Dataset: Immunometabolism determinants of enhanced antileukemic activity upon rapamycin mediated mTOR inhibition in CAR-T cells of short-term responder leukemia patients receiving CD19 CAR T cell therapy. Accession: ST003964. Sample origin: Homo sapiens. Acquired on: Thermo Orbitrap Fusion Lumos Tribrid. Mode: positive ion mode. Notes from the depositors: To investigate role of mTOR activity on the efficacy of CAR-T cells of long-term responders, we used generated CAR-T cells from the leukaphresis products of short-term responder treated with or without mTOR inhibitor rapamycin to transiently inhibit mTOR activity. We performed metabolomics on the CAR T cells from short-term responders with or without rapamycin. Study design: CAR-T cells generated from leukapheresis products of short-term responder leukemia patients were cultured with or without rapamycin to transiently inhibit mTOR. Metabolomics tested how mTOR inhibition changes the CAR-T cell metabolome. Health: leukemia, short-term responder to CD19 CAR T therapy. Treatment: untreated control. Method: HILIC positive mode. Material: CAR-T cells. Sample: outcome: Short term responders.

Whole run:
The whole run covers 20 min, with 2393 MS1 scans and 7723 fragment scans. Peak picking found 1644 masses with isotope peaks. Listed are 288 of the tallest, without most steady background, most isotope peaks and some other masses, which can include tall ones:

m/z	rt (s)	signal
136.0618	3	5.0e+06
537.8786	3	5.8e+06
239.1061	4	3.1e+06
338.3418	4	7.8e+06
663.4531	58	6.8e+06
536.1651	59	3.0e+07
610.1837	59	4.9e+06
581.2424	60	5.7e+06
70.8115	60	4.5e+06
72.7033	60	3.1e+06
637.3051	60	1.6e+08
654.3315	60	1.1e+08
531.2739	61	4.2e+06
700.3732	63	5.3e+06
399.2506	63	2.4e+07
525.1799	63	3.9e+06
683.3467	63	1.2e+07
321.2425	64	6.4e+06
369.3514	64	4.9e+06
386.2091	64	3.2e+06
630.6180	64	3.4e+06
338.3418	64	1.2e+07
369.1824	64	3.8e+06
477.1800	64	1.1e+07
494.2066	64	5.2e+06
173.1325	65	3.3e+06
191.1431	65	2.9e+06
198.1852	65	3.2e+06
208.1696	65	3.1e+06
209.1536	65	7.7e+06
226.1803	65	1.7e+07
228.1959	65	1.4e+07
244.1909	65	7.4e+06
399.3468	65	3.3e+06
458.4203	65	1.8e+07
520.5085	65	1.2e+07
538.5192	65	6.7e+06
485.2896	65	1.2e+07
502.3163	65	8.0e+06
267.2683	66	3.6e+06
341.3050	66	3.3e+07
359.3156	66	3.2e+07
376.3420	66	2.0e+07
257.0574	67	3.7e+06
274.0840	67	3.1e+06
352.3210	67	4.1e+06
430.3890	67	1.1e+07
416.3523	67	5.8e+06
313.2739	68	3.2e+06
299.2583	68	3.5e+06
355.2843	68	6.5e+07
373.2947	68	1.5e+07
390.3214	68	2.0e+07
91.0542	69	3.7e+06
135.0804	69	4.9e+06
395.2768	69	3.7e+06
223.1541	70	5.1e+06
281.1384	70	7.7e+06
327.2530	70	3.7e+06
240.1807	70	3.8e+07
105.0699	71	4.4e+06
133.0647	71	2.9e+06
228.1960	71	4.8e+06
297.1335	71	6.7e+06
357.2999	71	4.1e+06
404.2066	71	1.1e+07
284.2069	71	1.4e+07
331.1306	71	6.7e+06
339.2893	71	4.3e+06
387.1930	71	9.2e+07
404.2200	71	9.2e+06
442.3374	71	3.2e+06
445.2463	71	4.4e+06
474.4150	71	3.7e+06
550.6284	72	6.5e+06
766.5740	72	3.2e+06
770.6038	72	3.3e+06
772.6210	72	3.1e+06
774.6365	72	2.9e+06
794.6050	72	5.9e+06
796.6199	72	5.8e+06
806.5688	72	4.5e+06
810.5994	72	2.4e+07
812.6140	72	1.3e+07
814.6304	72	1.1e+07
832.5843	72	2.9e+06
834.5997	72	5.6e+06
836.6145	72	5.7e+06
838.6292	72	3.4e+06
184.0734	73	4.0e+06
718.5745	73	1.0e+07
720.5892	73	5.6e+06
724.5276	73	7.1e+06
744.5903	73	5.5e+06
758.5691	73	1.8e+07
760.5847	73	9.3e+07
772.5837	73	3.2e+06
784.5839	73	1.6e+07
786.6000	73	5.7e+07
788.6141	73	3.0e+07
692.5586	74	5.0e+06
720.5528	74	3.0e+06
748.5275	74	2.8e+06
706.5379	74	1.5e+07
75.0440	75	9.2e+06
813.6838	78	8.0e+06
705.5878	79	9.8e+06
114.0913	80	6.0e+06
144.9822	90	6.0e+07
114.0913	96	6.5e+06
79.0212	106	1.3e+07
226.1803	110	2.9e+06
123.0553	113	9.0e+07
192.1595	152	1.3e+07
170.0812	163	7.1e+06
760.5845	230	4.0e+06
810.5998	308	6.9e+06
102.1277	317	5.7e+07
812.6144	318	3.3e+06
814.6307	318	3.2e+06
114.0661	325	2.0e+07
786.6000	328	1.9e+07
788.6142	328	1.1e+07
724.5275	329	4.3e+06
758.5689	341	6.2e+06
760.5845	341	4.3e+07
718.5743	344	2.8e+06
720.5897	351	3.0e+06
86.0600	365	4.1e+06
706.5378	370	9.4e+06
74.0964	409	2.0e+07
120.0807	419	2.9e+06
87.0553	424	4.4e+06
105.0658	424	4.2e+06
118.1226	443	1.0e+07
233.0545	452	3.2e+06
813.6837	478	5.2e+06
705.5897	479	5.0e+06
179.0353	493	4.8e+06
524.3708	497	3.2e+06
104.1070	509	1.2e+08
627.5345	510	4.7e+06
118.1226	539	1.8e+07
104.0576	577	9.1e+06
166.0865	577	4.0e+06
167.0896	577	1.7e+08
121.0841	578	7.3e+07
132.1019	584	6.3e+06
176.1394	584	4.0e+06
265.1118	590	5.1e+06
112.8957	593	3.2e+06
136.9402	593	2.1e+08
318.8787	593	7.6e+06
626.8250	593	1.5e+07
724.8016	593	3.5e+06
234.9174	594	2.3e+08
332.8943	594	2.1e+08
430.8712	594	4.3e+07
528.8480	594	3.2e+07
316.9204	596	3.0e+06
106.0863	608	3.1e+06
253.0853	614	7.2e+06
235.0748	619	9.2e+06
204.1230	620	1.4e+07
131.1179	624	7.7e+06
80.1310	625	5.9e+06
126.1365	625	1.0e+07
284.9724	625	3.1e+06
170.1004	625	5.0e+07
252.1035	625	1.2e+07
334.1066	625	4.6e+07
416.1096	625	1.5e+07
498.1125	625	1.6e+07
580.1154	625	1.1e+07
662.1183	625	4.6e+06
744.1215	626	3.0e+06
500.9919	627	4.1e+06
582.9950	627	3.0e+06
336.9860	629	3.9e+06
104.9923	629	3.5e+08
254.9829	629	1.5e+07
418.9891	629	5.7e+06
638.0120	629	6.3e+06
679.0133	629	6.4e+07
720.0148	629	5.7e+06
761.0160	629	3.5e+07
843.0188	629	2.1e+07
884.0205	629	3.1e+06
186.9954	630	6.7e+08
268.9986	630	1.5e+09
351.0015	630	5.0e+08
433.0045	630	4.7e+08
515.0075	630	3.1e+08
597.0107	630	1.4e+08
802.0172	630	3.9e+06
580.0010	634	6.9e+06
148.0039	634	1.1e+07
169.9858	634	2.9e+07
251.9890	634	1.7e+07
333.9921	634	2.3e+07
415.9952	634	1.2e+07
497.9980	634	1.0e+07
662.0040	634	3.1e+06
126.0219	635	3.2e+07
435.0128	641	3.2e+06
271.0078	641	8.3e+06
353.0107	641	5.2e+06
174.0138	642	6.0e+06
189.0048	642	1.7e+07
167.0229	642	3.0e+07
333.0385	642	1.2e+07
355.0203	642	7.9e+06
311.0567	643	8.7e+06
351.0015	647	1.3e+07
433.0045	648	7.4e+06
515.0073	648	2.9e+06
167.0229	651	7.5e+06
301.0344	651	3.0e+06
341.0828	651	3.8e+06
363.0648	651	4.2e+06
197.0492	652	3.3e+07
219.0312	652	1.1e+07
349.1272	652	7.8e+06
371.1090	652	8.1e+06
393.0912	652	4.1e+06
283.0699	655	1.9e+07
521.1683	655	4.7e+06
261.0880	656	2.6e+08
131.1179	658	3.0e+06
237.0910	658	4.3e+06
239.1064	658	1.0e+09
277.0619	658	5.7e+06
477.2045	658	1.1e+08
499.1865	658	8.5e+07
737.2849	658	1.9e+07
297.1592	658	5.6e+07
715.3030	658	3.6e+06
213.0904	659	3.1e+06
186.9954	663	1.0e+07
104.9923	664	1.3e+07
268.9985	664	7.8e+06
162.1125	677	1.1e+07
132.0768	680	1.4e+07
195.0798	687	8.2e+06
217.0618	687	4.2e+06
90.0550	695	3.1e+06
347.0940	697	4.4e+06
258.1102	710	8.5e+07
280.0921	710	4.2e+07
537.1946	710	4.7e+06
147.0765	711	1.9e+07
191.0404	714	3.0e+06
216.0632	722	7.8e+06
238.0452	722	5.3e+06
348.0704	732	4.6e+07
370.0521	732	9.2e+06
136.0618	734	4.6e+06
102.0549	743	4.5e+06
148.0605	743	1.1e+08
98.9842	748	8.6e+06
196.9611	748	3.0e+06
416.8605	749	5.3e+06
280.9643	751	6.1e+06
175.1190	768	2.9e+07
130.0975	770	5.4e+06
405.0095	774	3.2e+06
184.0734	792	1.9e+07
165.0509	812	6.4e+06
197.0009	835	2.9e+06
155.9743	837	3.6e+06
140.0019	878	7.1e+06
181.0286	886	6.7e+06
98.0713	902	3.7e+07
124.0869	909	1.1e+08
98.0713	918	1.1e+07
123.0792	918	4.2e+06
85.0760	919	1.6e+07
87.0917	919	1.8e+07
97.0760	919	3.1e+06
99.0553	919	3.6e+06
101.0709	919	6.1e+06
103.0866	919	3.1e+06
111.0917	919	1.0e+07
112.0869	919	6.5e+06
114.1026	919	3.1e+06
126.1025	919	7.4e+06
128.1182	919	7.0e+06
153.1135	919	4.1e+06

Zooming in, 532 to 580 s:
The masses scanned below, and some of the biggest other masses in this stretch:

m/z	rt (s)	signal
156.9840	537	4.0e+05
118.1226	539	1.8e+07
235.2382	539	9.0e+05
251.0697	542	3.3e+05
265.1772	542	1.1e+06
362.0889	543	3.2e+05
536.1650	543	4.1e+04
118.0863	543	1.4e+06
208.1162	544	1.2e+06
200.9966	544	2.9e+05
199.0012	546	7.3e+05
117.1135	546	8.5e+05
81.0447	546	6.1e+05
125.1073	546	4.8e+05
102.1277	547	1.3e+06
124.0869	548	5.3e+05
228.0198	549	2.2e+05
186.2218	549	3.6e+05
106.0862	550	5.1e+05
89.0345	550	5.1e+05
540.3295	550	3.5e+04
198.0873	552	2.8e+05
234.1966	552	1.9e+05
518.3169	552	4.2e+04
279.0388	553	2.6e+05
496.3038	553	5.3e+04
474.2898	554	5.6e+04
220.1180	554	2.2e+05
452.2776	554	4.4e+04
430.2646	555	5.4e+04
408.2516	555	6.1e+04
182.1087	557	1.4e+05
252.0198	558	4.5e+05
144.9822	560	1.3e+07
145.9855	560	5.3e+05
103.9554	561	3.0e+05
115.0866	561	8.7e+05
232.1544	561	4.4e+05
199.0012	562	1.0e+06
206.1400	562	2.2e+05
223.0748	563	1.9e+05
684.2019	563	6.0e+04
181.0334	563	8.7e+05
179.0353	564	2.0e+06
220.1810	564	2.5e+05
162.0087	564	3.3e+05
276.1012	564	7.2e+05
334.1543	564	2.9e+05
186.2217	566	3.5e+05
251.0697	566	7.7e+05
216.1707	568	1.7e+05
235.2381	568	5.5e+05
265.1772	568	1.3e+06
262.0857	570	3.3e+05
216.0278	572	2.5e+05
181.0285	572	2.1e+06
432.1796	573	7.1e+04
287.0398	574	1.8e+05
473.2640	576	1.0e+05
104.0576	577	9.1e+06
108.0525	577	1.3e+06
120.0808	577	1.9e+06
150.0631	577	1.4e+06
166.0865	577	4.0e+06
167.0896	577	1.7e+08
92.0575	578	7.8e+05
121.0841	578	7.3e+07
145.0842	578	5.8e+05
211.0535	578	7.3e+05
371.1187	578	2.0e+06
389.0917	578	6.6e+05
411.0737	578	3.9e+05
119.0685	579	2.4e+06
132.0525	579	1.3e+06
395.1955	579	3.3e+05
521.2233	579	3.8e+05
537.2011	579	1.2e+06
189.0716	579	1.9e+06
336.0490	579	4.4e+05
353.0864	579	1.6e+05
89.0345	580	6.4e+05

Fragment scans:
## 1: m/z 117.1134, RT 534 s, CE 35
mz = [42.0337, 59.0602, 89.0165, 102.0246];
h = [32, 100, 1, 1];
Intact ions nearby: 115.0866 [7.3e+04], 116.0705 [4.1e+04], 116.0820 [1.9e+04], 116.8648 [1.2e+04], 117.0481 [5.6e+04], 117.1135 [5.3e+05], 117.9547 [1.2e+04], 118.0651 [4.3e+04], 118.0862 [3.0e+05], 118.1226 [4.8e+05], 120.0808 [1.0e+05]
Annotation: The ion is C4H13N4+. Estimated probability 1.00.
Fragment ions: 42.0337 = C2H4N+ (loss of C2H9N3); 59.0602 = C2H7N2+ (loss of C2H6N2)

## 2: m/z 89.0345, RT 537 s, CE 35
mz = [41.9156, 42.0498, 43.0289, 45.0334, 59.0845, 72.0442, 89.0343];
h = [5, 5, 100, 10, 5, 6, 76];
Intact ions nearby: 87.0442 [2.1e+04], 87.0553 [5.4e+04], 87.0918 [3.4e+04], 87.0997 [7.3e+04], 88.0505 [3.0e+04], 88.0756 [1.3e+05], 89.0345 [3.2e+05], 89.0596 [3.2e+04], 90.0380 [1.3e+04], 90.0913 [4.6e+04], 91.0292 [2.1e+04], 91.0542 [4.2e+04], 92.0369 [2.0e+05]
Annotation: Ion C2H5N2O2+, likely [M+H]+ of C2H4N2O2; structure open. Estimated probability 0.98.

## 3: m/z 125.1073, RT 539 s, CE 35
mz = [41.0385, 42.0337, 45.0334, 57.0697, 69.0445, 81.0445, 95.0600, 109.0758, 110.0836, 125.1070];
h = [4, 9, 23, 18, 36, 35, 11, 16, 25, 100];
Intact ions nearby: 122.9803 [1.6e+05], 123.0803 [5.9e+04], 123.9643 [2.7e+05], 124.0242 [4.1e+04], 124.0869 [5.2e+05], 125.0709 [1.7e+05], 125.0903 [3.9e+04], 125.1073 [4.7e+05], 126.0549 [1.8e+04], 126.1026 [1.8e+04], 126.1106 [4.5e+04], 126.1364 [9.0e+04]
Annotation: The ion is C7H13N2+. Estimated probability 1.00. Class: Azoles.
Fragment ions: 41.0385 = C3H5+ (loss of C4H8N2); 42.0337 = C2H4N+ (loss of C5H9N); 57.0697 = C4H9+ (loss of C3H4N2); 69.0445 = C3H5N2+ (loss of C4H8); 81.0445 = C4H5N2+ (loss of C3H8); 95.0600 = C5H7N2+ (loss of C2H6); 109.0758 = C6H9N2+ (loss of CH4); 125.1070 = C7H13N2+ precursor

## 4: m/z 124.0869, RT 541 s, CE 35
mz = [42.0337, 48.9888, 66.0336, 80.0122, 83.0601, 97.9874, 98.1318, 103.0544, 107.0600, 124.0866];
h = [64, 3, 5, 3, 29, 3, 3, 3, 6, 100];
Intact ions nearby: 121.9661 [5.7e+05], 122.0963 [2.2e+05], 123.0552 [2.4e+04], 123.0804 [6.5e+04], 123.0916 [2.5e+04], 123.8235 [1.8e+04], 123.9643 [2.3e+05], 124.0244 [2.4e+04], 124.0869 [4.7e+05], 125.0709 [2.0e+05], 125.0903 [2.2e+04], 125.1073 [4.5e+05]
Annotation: The ion is C6H10N3+. Estimated probability 1.00.
Fragment ions: 42.0337 = C2H4N+ (loss of C4H6N2); 66.0336 = C4H4N+ (loss of C2H6N2); 83.0601 = C4H7N2+ (loss of C2H3N); 107.0600 = C6H7N2+ (loss of NH3); 124.0866 = C6H10N3+ precursor

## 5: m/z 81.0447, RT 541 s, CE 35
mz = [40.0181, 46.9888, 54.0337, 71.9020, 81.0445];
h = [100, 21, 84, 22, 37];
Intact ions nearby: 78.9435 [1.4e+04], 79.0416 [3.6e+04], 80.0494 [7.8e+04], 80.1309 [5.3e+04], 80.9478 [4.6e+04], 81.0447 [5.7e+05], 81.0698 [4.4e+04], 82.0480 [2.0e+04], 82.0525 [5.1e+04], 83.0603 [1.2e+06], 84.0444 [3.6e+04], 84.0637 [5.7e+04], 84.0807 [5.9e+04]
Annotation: The ion is C4H5N2+. Estimated probability 1.00.
Fragment ions: 40.0181 = C2H2N+ (loss of C2H3N); 54.0337 = C3H4N+ (loss of HCN); 81.0445 = C4H5N2+ precursor

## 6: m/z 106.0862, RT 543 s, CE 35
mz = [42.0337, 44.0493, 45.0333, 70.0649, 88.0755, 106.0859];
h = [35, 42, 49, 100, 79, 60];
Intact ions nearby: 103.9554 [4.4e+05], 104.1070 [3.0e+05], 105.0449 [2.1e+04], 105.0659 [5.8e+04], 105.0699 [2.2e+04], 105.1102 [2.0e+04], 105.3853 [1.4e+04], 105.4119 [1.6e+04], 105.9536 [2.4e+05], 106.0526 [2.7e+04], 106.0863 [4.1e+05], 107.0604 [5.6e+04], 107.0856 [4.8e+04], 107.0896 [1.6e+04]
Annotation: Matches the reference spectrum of Diethanolamine. Formula C4H11NO2, ion [M+H]+, structure OCCNCCO.
Fragment ions: 42.0337 = C2H4N+; 44.0493 = C2H6N+ (loss of C2H6O2); 45.0333 = C2H5O+ (loss of C2H7NO); 70.0649 = C4H8N+ (loss of 2 H2O); 88.0755 = C4H10NO+ (loss of H2O); 106.0859 = C4H12NO2+ precursor

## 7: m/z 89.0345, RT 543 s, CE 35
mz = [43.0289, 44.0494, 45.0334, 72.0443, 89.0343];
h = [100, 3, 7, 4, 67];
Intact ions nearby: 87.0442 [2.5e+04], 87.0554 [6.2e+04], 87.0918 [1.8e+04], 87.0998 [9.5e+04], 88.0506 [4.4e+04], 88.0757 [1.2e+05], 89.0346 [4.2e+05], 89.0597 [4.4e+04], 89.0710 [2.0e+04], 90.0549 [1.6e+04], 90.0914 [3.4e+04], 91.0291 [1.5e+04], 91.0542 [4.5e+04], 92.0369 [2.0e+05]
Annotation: Ion C2H5N2O2+, likely [M+H]+ of C2H4N2O2; structure open. Estimated probability 0.99.

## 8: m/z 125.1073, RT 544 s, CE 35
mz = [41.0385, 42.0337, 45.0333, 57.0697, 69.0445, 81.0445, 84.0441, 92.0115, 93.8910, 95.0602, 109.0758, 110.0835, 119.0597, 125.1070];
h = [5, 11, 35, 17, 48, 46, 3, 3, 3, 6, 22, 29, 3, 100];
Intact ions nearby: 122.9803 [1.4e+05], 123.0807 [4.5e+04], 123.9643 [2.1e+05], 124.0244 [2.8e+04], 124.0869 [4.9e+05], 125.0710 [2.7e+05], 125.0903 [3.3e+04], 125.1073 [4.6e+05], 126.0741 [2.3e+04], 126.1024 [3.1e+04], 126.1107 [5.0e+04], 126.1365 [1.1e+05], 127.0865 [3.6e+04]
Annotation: The ion is C7H13N2+. Estimated probability 1.00.
Fragment ions: 41.0385 = C3H5+ (loss of C4H8N2); 42.0337 = C2H4N+ (loss of C5H9N); 57.0697 = C4H9+ (loss of C3H4N2); 69.0445 = C3H5N2+ (loss of C4H8); 81.0445 = C4H5N2+ (loss of C3H8); 95.0602 = C5H7N2+ (loss of C2H6); 109.0758 = C6H9N2+ (loss of CH4); 125.1070 = C7H13N2+ precursor

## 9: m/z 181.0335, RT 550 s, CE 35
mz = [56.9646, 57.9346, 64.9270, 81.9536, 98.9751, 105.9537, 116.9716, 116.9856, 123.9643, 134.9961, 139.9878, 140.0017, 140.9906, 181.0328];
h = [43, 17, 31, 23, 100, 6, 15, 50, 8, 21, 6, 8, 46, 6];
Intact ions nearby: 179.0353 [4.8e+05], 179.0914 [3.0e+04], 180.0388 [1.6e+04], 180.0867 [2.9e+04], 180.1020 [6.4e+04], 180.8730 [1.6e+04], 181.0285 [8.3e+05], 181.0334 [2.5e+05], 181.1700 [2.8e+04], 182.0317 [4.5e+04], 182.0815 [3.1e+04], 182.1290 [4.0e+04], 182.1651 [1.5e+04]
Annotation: Likely inorganic or metal-containing ion. Estimated probability 0.80. The spectrum may be mixed.

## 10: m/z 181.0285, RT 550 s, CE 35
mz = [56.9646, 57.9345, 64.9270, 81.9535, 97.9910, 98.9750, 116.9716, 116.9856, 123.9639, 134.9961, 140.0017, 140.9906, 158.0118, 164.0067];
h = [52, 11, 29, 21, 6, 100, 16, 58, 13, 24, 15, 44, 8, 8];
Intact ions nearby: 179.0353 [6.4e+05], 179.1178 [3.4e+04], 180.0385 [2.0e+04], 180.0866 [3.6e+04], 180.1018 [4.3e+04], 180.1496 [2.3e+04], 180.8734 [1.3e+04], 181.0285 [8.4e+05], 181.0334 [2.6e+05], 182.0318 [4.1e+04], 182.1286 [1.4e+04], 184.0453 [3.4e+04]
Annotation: Likely inorganic or metal-containing ion. Estimated probability 0.80.

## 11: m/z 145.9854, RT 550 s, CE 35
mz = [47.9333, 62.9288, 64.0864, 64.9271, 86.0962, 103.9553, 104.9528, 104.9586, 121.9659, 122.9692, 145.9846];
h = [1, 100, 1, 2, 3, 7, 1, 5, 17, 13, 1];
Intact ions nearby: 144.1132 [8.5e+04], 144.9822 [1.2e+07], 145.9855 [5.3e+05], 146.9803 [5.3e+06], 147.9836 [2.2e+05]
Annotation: Likely inorganic or metal-containing ion. Estimated probability 0.80.

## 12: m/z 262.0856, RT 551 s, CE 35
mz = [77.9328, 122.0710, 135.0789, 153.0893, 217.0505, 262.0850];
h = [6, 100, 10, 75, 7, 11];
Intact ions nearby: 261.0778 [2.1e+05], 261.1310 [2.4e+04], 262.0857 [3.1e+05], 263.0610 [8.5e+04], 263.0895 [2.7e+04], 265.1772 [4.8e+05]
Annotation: Small ions: 122.0710 C6H8N3+. Ranked ion formulas (unconfirmed): C9H16N3O4S+ 0.83.

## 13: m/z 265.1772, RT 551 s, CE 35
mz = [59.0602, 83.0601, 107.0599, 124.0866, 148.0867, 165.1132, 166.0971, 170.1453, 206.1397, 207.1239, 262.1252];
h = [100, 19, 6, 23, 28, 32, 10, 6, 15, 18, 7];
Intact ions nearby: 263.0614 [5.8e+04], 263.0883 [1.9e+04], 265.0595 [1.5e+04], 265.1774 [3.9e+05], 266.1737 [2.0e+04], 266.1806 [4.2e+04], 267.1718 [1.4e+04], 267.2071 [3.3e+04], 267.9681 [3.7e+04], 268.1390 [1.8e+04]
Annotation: Ranked ion formulas (unconfirmed): C12H21N6O+ 0.69. If right, neutral C12H20N6O, [M+H]+. If C12H21N6O+: assigned ions: 207.1239 C10H15N4O+, 206.1397 C10H16N5+, 166.0971 C8H12N3O+, 165.1132 C8H13N4+, 148.0867 C8H10N3+, 124.0866 C6H10N3+, 107.0599 C6H7N2+, 83.0601 C4H7N2+, 59.0602 C2H7N2+.

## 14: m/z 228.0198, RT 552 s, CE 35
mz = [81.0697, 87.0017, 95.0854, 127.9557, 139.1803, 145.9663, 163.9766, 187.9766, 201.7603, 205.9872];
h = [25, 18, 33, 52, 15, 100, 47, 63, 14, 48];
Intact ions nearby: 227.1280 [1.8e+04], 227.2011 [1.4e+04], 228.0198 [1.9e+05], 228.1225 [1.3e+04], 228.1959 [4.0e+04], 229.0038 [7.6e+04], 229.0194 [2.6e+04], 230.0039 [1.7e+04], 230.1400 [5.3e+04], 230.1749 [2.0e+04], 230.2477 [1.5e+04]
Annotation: Likely inorganic or metal-containing ion. Estimated probability 0.80.

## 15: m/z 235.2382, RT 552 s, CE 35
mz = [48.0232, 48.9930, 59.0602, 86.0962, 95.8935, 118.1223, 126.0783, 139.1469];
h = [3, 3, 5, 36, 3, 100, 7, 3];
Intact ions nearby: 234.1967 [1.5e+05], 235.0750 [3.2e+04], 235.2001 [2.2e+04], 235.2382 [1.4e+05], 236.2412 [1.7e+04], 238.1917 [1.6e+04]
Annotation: Tentative composition C12H31N2O2+. Estimated probability 0.58.
Fragment ions: 59.0602 = C2H7N2+; 86.0962 = C5H12N+; 118.1223 = C6H16NO+ (loss of C6H15NO)

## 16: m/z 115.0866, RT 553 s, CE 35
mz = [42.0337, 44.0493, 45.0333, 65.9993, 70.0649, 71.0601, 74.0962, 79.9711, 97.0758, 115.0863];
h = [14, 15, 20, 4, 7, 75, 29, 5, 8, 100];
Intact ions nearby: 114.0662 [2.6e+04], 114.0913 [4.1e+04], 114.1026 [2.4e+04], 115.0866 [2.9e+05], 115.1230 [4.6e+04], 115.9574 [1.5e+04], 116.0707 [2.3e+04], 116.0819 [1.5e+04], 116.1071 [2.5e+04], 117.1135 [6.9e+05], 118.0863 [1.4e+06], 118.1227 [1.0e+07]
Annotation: The ion is C5H11N2O+. Estimated probability 0.99.
Possible structures for C5H11N2O [M+H]+ (probability): 2-(4,5-dihydro-1H-imidazol-3-ium-3-yl)ethanol, OCC[N+]1=CNCC1: 50%; not listed: 50%
Fragment ions: 42.0337 = C2H4N+ (loss of C3H7NO); 44.0493 = C2H6N+ (loss of C3H5NO); 45.0333 = C2H5O+ (loss of C3H6N2); 70.0649 = C4H8N+ (loss of CH3NO); 71.0601 = C3H7N2+ (loss of C2H4O); 97.0758 = C5H9N2+ (loss of H2O); 115.0863 = C5H11N2O+ precursor

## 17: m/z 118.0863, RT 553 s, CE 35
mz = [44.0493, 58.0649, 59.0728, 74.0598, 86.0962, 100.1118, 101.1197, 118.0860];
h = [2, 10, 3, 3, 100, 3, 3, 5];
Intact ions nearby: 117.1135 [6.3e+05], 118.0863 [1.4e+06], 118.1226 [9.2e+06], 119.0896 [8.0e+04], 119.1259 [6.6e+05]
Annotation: The ion is C5H12NO2+. The spectrum may be mixed.

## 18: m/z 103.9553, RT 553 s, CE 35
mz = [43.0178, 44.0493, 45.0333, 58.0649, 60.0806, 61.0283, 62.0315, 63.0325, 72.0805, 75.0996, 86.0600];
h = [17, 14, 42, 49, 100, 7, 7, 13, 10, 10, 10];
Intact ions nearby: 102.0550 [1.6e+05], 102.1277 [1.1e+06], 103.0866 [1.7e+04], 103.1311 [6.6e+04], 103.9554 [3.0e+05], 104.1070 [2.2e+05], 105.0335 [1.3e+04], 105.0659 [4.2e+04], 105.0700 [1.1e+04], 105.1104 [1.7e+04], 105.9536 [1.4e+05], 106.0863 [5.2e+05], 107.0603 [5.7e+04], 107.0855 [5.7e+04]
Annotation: Unknown.

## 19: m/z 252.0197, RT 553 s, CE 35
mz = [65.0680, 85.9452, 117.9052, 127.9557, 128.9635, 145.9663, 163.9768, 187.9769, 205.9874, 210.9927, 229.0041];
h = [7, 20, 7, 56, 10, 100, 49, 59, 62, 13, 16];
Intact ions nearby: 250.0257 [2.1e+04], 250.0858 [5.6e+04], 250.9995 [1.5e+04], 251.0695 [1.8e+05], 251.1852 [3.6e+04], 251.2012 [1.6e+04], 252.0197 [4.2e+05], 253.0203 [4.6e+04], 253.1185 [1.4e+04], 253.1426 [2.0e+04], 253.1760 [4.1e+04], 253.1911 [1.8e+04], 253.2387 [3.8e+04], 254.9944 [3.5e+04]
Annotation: Likely inorganic or metal-containing ion. Estimated probability 0.80.

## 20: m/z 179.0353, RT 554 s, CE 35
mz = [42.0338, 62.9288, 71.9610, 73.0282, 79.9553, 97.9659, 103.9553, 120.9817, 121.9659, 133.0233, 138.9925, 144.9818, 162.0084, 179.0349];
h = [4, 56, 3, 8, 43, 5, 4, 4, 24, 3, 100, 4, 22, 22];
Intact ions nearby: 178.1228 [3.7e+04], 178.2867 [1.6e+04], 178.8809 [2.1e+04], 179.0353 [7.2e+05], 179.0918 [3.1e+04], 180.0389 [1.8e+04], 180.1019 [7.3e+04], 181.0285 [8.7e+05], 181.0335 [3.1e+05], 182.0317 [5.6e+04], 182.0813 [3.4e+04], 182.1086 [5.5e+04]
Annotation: Neutral losses: NH3 to 162.0084. Small ions: 73.0282 C3H5O2+.

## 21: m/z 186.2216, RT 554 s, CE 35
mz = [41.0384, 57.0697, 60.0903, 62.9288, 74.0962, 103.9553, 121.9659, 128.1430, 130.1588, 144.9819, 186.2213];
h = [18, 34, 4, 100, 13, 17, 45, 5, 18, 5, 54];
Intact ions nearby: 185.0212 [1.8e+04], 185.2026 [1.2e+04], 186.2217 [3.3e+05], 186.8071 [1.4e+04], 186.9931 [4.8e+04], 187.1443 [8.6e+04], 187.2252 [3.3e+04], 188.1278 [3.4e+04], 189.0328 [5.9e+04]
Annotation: The ion is C12H28N+. Some main peaks are unassigned, so the spectrum may be mixed.

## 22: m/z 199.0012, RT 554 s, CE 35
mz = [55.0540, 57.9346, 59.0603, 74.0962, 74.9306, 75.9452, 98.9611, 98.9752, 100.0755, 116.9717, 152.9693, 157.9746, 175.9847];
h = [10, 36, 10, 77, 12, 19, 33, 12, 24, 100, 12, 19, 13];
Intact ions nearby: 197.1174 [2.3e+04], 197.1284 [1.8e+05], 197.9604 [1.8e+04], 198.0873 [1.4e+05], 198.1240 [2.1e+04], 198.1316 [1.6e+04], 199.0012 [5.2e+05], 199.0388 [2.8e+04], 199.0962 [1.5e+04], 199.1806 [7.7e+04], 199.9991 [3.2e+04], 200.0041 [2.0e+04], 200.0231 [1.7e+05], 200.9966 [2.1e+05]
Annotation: Likely inorganic or metal-containing ion. Estimated probability 0.80.

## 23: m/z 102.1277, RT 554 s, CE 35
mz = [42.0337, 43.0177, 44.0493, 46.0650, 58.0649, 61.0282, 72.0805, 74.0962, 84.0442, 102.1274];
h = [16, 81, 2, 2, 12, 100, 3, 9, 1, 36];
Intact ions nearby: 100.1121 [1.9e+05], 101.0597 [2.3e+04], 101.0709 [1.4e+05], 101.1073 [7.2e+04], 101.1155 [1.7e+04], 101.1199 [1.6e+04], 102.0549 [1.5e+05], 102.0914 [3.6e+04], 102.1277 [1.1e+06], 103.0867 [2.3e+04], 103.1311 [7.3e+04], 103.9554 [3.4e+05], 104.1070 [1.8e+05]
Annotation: The ion is C6H16N+. Some main peaks are unassigned, so the spectrum may be mixed.

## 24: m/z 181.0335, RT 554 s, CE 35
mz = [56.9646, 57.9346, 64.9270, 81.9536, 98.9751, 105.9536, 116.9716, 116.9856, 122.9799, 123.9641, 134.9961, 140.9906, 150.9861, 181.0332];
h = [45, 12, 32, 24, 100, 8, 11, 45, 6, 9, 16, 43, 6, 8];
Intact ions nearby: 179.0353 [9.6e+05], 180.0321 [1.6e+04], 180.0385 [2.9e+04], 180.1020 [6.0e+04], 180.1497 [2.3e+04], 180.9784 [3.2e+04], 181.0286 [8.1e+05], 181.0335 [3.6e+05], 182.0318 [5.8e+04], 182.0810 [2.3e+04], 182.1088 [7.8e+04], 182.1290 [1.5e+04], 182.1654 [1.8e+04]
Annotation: Likely inorganic or metal-containing ion. Estimated probability 0.80. The spectrum may be mixed.

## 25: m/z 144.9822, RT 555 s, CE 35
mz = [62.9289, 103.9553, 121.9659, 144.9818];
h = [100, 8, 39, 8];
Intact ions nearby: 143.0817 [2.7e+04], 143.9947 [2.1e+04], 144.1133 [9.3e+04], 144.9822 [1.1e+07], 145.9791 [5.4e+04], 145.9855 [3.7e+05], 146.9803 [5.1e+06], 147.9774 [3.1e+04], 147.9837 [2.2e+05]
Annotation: Likely inorganic or metal-containing ion. Estimated probability 0.80.

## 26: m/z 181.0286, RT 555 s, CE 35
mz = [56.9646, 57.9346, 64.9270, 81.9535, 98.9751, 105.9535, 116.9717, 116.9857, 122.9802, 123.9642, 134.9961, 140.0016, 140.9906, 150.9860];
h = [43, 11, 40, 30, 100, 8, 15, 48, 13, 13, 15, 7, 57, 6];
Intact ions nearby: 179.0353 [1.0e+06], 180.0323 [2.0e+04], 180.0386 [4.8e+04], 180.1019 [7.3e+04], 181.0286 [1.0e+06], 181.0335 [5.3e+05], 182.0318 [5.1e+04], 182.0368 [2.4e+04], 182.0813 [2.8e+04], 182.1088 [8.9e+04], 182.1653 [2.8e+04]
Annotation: Likely inorganic or metal-containing ion. Estimated probability 0.80.

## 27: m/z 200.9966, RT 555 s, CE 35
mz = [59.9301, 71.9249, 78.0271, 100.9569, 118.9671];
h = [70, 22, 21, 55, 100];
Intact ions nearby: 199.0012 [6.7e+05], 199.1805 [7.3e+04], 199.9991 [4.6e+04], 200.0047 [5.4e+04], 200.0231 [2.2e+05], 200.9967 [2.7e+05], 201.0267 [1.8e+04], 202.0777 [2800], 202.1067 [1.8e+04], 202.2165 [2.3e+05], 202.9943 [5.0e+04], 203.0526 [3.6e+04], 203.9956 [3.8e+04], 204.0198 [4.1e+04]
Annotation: Likely inorganic or metal-containing ion. A better scan would help confirm this. Estimated probability 0.78.

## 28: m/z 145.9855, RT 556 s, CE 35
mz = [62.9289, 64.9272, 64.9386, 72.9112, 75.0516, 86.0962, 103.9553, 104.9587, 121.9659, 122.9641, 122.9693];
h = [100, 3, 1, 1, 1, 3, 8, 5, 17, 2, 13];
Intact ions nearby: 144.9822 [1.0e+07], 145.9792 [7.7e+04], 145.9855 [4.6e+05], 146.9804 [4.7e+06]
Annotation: Likely inorganic or metal-containing ion. Estimated probability 0.80.

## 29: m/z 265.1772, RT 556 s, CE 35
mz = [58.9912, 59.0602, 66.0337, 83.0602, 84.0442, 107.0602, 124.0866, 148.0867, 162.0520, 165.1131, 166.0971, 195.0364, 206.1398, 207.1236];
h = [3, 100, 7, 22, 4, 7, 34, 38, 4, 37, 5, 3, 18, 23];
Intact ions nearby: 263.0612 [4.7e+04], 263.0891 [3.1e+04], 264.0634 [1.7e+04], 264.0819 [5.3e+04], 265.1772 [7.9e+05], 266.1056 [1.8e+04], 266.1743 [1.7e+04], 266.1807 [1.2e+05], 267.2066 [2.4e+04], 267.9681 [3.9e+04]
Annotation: Ranked ion formulas (unconfirmed): C12H21N6O+ 0.73. If right, neutral C12H20N6O, [M+H]+. If C12H21N6O+: fragment formulas: 207.1236 C10H15N4O+, 206.1398 C10H16N5+, 166.0971 C8H12N3O+, 165.1131 C8H13N4+, 148.0867 C8H10N3+, 124.0866 C6H10N3+, 107.0602 C6H7N2+, 83.0602 C4H7N2+, 66.0337 C4H4N+, 59.0602 C2H7N2+.

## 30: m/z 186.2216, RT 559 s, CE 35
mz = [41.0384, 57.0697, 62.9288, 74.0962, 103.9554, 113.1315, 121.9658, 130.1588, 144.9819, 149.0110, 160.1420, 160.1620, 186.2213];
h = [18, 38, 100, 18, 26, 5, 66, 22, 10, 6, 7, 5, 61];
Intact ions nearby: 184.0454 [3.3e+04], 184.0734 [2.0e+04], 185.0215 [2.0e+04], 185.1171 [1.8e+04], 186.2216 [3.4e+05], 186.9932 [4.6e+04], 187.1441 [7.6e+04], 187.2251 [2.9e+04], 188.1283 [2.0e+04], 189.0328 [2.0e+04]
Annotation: The ion is C12H28N+. A better scan would help confirm this. Some main peaks are unassigned, so the spectrum may be mixed.

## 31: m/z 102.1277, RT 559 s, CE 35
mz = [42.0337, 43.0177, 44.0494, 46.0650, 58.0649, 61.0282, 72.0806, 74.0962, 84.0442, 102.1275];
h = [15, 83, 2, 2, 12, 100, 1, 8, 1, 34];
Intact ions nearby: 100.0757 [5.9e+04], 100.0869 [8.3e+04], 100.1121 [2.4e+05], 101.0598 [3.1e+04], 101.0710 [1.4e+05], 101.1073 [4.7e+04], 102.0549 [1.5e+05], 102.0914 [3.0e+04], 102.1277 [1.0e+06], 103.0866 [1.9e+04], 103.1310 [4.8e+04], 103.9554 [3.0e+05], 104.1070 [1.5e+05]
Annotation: The ion is C6H16N+. Some main peaks are unassigned, so the spectrum may be mixed.

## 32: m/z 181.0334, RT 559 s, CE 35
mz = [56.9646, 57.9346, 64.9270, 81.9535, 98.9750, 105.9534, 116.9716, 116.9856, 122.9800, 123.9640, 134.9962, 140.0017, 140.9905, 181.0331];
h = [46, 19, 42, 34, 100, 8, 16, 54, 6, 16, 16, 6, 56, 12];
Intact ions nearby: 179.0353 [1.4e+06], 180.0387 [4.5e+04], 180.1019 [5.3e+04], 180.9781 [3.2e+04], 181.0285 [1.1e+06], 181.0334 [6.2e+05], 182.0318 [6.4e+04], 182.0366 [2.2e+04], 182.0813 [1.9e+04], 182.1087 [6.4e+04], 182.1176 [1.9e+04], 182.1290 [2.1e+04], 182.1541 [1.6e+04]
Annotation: Likely inorganic or metal-containing ion. Estimated probability 0.80. The spectrum may be mixed.

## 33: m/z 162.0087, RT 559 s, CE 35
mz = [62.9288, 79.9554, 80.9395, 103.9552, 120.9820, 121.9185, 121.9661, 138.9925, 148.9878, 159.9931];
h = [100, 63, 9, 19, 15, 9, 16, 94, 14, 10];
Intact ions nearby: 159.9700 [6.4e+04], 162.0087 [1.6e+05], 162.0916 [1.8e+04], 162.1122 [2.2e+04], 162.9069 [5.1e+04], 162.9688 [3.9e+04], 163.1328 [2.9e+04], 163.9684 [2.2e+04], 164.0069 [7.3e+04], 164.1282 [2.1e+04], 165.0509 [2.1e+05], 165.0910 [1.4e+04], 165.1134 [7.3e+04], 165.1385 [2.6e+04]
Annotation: Likely inorganic or metal-containing ion. Estimated probability 0.80.

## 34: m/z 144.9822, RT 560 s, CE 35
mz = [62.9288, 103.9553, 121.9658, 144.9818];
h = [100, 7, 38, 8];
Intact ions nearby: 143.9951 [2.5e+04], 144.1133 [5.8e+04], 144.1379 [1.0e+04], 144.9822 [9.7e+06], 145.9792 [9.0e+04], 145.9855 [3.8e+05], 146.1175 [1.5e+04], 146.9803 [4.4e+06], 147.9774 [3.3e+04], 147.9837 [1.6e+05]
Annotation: Likely inorganic or metal-containing ion. Estimated probability 0.80.

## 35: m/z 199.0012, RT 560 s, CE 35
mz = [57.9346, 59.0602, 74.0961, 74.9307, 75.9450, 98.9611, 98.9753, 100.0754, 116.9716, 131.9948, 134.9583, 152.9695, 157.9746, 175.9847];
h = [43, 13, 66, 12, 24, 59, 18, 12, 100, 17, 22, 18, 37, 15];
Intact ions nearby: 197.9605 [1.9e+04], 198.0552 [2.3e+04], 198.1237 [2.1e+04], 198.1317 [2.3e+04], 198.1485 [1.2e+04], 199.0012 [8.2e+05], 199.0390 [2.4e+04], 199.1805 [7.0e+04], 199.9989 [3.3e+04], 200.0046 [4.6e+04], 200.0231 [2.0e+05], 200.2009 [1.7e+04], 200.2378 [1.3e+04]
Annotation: Likely inorganic or metal-containing ion. Estimated probability 0.80.

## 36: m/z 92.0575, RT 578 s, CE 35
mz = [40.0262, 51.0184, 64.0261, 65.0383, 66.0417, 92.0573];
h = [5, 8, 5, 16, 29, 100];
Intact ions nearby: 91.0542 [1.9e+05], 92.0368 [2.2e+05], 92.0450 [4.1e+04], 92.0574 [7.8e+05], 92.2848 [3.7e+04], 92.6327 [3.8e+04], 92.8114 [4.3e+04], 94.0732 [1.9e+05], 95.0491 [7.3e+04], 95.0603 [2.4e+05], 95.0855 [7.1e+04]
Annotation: Neutral losses: C2H4 to 64.0261.

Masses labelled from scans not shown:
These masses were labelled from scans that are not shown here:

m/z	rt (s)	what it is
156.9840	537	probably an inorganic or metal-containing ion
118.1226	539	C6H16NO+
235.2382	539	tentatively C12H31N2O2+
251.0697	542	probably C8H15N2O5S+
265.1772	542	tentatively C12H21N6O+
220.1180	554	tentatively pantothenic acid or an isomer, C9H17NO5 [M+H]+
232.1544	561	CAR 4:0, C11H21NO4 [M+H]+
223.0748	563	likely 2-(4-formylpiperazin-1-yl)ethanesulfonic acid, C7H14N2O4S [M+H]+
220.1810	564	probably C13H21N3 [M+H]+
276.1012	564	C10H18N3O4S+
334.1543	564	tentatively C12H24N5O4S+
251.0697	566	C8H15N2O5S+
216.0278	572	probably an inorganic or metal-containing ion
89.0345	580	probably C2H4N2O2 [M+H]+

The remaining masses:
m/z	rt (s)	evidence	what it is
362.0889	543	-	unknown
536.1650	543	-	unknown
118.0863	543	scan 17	probably C5H12NO2+ (the spectrum may be mixed)
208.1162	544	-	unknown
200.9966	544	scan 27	probably an inorganic or metal-containing ion
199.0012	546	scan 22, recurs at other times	probably an inorganic or metal-containing ion (perhaps background, or a peak's tail)
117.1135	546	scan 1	C4H13N4+
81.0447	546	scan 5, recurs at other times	C4H5N2+ (perhaps background, or a peak's tail)
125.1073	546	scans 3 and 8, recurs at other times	C7H13N2+ (perhaps background, or a peak's tail)
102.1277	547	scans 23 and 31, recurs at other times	probably C6H16N+ (the spectrum may be mixed) (perhaps background, or a peak's tail)
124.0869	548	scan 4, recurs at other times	C6H10N3+ (perhaps background, or a peak's tail)
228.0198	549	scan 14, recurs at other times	probably an inorganic or metal-containing ion (perhaps background, or a peak's tail)
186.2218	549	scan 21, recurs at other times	probably C12H28N+ (the spectrum may be mixed) (perhaps background, or a peak's tail)
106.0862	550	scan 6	putatively Diethanolamine, C4H11NO2 [M+H]+, usually a lab contaminant
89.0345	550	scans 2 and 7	probably C2H4N2O2 [M+H]+
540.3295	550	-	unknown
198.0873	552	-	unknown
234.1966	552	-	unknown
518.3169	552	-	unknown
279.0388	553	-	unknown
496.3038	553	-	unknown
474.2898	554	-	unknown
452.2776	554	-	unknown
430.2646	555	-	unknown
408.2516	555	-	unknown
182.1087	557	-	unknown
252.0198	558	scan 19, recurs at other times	probably an inorganic or metal-containing ion (perhaps background, or a peak's tail)
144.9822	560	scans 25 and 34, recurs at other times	probably an inorganic or metal-containing ion (perhaps background, or a peak's tail)
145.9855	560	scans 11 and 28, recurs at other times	probably an inorganic or metal-containing ion (perhaps background, or a peak's tail)
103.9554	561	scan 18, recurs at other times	unknown (perhaps background, or a peak's tail)
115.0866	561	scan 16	C5H11N2O+
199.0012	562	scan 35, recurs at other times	probably an inorganic or metal-containing ion (perhaps background, or a peak's tail)
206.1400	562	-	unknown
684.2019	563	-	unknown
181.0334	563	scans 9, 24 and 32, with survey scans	probably an isotope peak of 179.0353
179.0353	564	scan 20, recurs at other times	unknown (perhaps background, or a peak's tail)
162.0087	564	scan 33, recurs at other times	probably an inorganic or metal-containing ion (perhaps background, or a peak's tail)
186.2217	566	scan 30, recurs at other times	probably C12H28N+ (the spectrum may be mixed) (perhaps background, or a peak's tail)
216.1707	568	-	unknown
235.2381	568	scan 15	tentatively C12H31N2O2+
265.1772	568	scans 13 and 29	unknown
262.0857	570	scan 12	unknown
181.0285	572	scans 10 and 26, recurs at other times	probably an inorganic or metal-containing ion (perhaps background, or a peak's tail)
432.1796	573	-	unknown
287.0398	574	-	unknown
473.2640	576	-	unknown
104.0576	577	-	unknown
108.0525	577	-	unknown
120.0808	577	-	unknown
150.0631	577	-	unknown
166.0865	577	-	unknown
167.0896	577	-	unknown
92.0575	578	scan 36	unknown
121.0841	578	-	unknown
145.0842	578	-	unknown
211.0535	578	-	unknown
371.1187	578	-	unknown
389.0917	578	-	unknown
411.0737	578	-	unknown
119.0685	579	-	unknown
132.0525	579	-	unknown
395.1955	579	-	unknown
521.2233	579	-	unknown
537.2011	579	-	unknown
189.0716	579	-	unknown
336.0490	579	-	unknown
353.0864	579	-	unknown